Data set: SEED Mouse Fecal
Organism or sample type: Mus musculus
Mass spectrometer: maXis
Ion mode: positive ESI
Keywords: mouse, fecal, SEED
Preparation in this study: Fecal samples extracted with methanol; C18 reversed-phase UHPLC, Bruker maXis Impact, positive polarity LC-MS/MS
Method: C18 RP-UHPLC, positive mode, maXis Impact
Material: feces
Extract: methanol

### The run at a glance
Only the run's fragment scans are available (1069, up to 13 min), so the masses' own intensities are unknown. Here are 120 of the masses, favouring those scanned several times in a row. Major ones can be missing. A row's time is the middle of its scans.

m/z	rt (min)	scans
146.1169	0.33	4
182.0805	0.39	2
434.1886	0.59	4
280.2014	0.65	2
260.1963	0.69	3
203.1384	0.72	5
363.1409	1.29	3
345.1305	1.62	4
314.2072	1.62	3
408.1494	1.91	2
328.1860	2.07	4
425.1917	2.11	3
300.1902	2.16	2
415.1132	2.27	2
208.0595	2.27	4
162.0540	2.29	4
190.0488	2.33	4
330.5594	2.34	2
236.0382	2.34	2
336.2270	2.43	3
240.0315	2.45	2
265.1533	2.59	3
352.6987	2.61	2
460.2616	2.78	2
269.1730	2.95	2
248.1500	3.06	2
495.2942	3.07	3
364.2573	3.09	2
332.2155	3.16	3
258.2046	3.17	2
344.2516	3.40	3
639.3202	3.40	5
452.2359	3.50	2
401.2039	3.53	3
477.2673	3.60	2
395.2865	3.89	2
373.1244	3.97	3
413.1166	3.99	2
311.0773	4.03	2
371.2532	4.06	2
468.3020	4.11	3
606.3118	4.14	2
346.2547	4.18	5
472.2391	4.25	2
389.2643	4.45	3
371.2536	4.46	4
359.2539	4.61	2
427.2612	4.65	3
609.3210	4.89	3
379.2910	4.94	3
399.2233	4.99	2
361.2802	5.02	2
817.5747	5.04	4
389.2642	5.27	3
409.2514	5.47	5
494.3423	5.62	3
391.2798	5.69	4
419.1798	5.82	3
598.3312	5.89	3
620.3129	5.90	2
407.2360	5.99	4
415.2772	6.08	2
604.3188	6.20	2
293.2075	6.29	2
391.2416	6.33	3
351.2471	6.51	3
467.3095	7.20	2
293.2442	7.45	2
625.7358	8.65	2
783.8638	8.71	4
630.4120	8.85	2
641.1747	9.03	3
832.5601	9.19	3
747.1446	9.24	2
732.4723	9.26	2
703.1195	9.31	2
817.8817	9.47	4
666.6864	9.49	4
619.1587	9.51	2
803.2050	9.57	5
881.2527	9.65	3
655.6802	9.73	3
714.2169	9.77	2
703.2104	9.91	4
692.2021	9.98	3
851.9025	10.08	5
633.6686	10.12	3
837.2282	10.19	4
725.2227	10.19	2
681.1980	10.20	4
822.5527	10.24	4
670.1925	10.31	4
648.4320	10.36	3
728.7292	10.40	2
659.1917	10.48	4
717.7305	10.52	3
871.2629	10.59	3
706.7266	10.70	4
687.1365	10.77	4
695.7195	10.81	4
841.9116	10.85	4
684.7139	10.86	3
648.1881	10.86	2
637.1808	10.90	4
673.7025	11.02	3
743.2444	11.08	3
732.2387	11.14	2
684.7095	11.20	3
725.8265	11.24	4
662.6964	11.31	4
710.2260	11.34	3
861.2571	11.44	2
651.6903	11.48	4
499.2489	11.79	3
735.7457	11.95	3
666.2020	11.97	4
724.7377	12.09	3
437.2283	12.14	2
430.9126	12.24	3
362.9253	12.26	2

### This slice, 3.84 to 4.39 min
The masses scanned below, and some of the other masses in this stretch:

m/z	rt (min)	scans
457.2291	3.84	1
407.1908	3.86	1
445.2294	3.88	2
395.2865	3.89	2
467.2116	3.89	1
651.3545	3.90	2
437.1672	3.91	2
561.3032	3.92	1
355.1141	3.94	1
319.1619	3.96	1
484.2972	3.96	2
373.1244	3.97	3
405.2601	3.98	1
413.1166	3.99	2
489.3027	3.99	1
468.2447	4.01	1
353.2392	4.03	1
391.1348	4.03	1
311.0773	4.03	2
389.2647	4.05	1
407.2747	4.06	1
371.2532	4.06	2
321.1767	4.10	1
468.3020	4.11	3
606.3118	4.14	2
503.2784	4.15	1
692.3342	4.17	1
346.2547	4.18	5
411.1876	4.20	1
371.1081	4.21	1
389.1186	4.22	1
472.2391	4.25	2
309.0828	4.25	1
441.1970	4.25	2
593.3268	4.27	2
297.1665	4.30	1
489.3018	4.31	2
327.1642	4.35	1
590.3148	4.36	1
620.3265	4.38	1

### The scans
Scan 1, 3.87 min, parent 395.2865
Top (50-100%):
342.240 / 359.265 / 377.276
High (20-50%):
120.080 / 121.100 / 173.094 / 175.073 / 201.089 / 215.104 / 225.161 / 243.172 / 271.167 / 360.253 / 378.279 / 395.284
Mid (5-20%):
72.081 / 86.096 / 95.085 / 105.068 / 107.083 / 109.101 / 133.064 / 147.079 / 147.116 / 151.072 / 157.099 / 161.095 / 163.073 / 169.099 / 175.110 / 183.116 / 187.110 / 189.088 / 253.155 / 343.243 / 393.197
Assigned product ions: 377.276 C22H37N2O3+, 359.265 C22H35N2O2+, 342.240 C22H32NO2+, 120.080 C8H10N+. C22H39N2O4+; most likely C22H38N2O4 as [M+H]+. No structure assigned.
Possible structures for C22H38N2O4 [M+H]+ (probability): 10% CCCCCC(O)C=CC1C(O)CC(=O)C1CC=CCC(=O)NCCCCN (in silico); 90% other

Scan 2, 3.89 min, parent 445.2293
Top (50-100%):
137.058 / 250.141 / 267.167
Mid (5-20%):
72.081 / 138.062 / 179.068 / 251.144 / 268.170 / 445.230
Peaks explained: 267.167 C14H23N2O3+, 250.141 C14H20NO3+, 137.058 C8H9O2+. [M+H]+ of C24H32N2O6; best candidate, uncertain: JBIR-94, COc1cc(CCC(=O)NCCCCNC(=O)CCc2ccc(O)c(OC)c2)ccc1O. Likely class: Phenols.
Possible structures for C24H32N2O6 [M+H]+ (probability): 66% JBIR-94, COc1cc(CCC(=O)NCCCCNC(=O)CCc2ccc(O)c(OC)c2)ccc1O; 34% other

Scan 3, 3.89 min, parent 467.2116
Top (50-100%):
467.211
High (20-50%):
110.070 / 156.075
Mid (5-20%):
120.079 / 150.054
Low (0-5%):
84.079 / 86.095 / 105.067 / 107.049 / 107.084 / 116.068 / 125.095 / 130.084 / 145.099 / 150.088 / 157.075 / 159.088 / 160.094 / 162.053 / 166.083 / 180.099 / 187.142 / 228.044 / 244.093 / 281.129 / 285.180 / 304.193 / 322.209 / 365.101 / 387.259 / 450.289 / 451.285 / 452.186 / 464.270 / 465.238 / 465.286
Elutes with scan 2, and the two masses fit one molecule, C24H32N2O6, as [M+H]+ there and [M+Na]+ here. The ion is then C24H32N2NaO6+.

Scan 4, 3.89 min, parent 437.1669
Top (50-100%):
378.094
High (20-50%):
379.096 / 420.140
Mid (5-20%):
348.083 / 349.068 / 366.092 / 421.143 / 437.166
Tentative formulas, best first: C19H25N4O8+ 0.38; C20H29N4O3S2+ 0.20. Neutral losses: NH3 to 420.140, C3H9N to 378.094.

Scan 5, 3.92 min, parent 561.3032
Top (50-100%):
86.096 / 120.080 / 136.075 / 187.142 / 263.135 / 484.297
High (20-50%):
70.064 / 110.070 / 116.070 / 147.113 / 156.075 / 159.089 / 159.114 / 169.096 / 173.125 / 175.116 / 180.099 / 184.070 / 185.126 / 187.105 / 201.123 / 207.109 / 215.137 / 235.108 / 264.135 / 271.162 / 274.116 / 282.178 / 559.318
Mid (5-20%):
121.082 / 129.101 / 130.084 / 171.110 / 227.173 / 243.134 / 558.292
By mass alone: 116.070 C5H10NO2+, 86.096 C5H12N+, 70.064 C4H8N+. Possible markers: 86.096 (leucine or isoleucine immonium), 70.064 (proline immonium).

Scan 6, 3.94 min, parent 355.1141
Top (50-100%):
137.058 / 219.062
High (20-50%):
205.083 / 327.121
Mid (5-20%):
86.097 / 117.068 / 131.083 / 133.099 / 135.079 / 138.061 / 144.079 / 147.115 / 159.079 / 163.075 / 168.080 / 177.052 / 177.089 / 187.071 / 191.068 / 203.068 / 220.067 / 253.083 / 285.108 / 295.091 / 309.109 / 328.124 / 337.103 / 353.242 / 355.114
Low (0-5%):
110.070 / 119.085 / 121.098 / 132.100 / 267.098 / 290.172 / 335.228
Tentative formulas, best first: C15H19N2O8+ 0.81. If right, neutral C15H18N2O8, [M+H]+. If C15H19N2O8+: fragment formulas: 205.083 C12H13O3+, 203.068 C12H11O3+, 191.068 C11H11O3+, 137.058 C8H9O2+, 135.079 C9H11O+, 86.097 C5H12N+.

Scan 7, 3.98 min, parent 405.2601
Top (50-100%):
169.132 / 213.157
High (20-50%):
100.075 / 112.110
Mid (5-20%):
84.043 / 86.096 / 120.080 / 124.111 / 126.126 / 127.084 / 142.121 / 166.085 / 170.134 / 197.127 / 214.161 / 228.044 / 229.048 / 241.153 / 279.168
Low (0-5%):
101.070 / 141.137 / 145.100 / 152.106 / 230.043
Tentative formulas, best first: C19H37N2O7+ 0.14. By mass alone: 126.126 C8H16N+, 112.110 C7H14N+, 86.096 C5H12N+. Possible markers: 86.096 (leucine or isoleucine immonium).

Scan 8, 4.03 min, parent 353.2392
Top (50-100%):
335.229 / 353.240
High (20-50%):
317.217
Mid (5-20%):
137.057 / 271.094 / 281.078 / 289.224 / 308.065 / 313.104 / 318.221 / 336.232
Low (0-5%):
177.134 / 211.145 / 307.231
Best ion formula, uncertain: C19H33N2O4+. This scan alone may not settle the call.

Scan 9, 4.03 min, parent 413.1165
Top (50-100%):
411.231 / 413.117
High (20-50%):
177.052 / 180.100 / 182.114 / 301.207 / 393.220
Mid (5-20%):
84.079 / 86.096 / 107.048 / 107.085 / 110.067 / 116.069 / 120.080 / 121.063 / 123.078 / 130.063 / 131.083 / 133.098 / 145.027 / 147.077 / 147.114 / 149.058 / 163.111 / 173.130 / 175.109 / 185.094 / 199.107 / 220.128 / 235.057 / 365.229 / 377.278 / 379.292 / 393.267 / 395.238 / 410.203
By mass alone: 116.069 C5H10NO2+, 107.085 C8H11+, 86.096 C5H12N+, 84.079 C5H10N+. Possible markers: 86.096 (leucine or isoleucine immonium).

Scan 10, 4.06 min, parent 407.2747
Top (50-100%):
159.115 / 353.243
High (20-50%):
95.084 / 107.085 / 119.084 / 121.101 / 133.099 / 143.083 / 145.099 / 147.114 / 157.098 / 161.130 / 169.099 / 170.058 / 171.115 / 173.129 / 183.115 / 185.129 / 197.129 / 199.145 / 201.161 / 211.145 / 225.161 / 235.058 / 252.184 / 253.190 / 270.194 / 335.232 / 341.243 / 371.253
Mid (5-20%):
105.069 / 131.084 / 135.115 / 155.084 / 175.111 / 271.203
Ion formula C24H39O5+; adduct and structure open. Likely class: Steroids and steroid derivatives. This scan alone may not settle the call.

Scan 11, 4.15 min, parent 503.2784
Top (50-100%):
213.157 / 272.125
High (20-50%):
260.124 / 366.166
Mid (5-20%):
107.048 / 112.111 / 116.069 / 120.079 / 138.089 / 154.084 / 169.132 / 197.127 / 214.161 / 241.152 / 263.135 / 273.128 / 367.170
By mass alone: 116.069 C5H10NO2+, 112.111 C7H14N+.

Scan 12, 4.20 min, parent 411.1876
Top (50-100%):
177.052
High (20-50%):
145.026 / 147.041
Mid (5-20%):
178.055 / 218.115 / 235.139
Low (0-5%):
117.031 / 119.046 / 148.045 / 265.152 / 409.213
Fragment formulas: 218.115 C13H16NO2+, 177.052 C10H9O3+, 147.041 C9H7O2+, 145.026 C9H5O2+. Likely COc1cc(C=CC(=O)NCCCCNC(=O)C=Cc2ccc(O)cc2)ccc1O (C23H26N2O5, [M+H]+). Likely class: Cinnamic acids and derivatives.
Possible structures for C23H26N2O5 [M+H]+ (probability): 70% COc1cc(C=CC(=O)NCCCCNC(=O)C=Cc2ccc(O)cc2)ccc1O; 4% Coumaroyl feruloylputrescine, COc1cc(C=CC(=O)N(CCCCN)C(=O)C=Cc2ccc(O)cc2)ccc1O; 26% other

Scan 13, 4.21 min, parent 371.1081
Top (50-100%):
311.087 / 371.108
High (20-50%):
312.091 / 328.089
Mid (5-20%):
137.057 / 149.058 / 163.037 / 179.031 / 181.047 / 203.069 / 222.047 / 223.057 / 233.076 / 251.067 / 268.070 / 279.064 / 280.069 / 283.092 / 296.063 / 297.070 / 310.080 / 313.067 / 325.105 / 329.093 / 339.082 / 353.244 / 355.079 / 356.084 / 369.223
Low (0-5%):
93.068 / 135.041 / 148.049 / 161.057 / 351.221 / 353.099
Fragments: 311.087 C18H15O5+, 181.047 C9H9O4+, 163.037 C9H7O3+. Ion formula C20H19O7+; adduct and structure open.

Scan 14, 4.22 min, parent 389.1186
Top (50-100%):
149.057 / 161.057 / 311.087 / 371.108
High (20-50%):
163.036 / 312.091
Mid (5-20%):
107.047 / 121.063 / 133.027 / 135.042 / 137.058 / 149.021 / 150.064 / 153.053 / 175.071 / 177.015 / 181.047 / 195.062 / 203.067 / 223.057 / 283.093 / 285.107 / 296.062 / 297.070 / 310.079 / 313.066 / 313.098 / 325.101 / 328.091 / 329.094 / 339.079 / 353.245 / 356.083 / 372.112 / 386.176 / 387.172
Fragment formulas: 311.087 C18H15O5+, 149.057 C9H9O2+. C20H21O8+; most likely C20H20O8 as [M+H]+. No structure assigned.

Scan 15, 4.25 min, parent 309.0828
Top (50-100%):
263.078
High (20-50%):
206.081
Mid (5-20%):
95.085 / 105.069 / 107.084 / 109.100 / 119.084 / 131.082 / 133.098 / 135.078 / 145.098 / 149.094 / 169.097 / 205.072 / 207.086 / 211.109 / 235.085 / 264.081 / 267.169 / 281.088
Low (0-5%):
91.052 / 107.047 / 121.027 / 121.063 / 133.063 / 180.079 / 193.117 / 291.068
Tentative formulas, best first: C12H13N4O6+ 0.57. If right, neutral C12H12N4O6, [M+H]+. If C12H13N4O6+: assigned product ions: 263.078 C11H11N4O4+, 206.081 C11H12NO3+.

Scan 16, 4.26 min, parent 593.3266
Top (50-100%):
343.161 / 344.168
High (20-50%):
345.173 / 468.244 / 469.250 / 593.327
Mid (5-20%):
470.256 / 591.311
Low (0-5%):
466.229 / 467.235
C33H45N4O6+; most likely C33H44N4O6 as [M+H]+. No structure assigned. Likely class: Tetrapyrroles and derivatives. This scan alone may not settle the call.
Possible structures for C33H44N4O6 [M+H]+ (probability): 10% CCC1=C(C)C(=O)NC1CC1=NC(=Cc2[nH]c(CC3NC(=O)C(CC)C3C)c(C)c2CCC(=O)O)C(CCC(=O)O)=C1C (in silico); 3% CCC=C(C)C(Cc1[nH]c(C=C2N=C(CC3NC(=O)C(C)=C3CC)C(C)=C2CCC(=O)O)c(CCC(=O)O)c1C)NC=O; 87% other

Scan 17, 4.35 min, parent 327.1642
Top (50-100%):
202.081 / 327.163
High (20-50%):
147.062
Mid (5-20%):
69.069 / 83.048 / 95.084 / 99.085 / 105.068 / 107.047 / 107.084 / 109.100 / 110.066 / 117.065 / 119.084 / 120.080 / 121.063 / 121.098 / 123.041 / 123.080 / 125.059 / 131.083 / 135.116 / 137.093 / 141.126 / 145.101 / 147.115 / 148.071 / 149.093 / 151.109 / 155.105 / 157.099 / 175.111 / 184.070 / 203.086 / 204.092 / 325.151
By mass alone: 145.101 C11H13+, 120.080 C8H10N+, 69.069 C5H9+.

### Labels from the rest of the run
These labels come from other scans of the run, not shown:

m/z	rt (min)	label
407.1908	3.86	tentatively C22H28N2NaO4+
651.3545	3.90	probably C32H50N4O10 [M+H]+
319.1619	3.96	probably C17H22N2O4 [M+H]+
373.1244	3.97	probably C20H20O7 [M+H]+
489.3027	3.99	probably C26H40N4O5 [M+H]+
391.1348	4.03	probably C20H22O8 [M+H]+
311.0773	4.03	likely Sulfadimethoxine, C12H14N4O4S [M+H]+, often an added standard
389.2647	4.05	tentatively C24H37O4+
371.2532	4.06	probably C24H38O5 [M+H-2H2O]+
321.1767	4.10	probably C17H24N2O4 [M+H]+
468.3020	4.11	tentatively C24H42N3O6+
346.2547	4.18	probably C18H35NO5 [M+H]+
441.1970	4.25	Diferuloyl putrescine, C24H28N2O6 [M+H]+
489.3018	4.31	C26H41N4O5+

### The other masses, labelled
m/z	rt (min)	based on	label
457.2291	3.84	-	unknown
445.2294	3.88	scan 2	tentatively JBIR-94, C24H32N2O6 [M+H]+
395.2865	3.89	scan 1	probably C22H38N2O4 [M+H]+
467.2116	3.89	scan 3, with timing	probably [M+Na]+ of the molecule that gives 445.2294 (tentatively JBIR-94)
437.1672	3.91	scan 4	unknown
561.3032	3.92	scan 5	unknown
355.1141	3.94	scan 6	unknown
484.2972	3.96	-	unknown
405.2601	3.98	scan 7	unknown
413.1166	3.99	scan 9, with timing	probably [M+Na]+ of the molecule that gives 391.1348 (C20H22O8)
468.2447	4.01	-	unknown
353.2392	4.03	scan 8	tentatively C19H33N2O4+
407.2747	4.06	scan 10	probably C24H39O5+
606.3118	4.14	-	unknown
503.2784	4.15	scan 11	unknown
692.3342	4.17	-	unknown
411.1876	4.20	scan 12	likely COc1cc(C=CC(=O)NCCCCNC(=O)C=Cc2ccc(O)cc2)ccc1O, C23H26N2O5 [M+H]+
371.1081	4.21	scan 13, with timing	probably [M+H-H2O]+ of the molecule that gives 389.1186 (C20H20O8)
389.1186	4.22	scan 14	probably C20H20O8 [M+H]+
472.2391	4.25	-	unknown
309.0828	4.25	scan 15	unknown
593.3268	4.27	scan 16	probably C33H44N4O6 [M+H]+
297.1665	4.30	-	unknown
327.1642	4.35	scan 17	unknown
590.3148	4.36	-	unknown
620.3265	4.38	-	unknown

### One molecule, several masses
- At 3.88 min, 2 masses probably come from one molecule, tentatively JBIR-94 (C24H32N2O6): 445.2294 [M+H]+ and 467.2116 [M+Na]+.
- At 4.03 min, 2 masses probably come from one molecule, C20H22O8: 391.1348 [M+H]+ and 413.1166 [M+Na]+.
- At 4.22 min, 2 masses probably come from one molecule, C20H20O8: 389.1186 [M+H]+ and 371.1081 [M+H-H2O]+.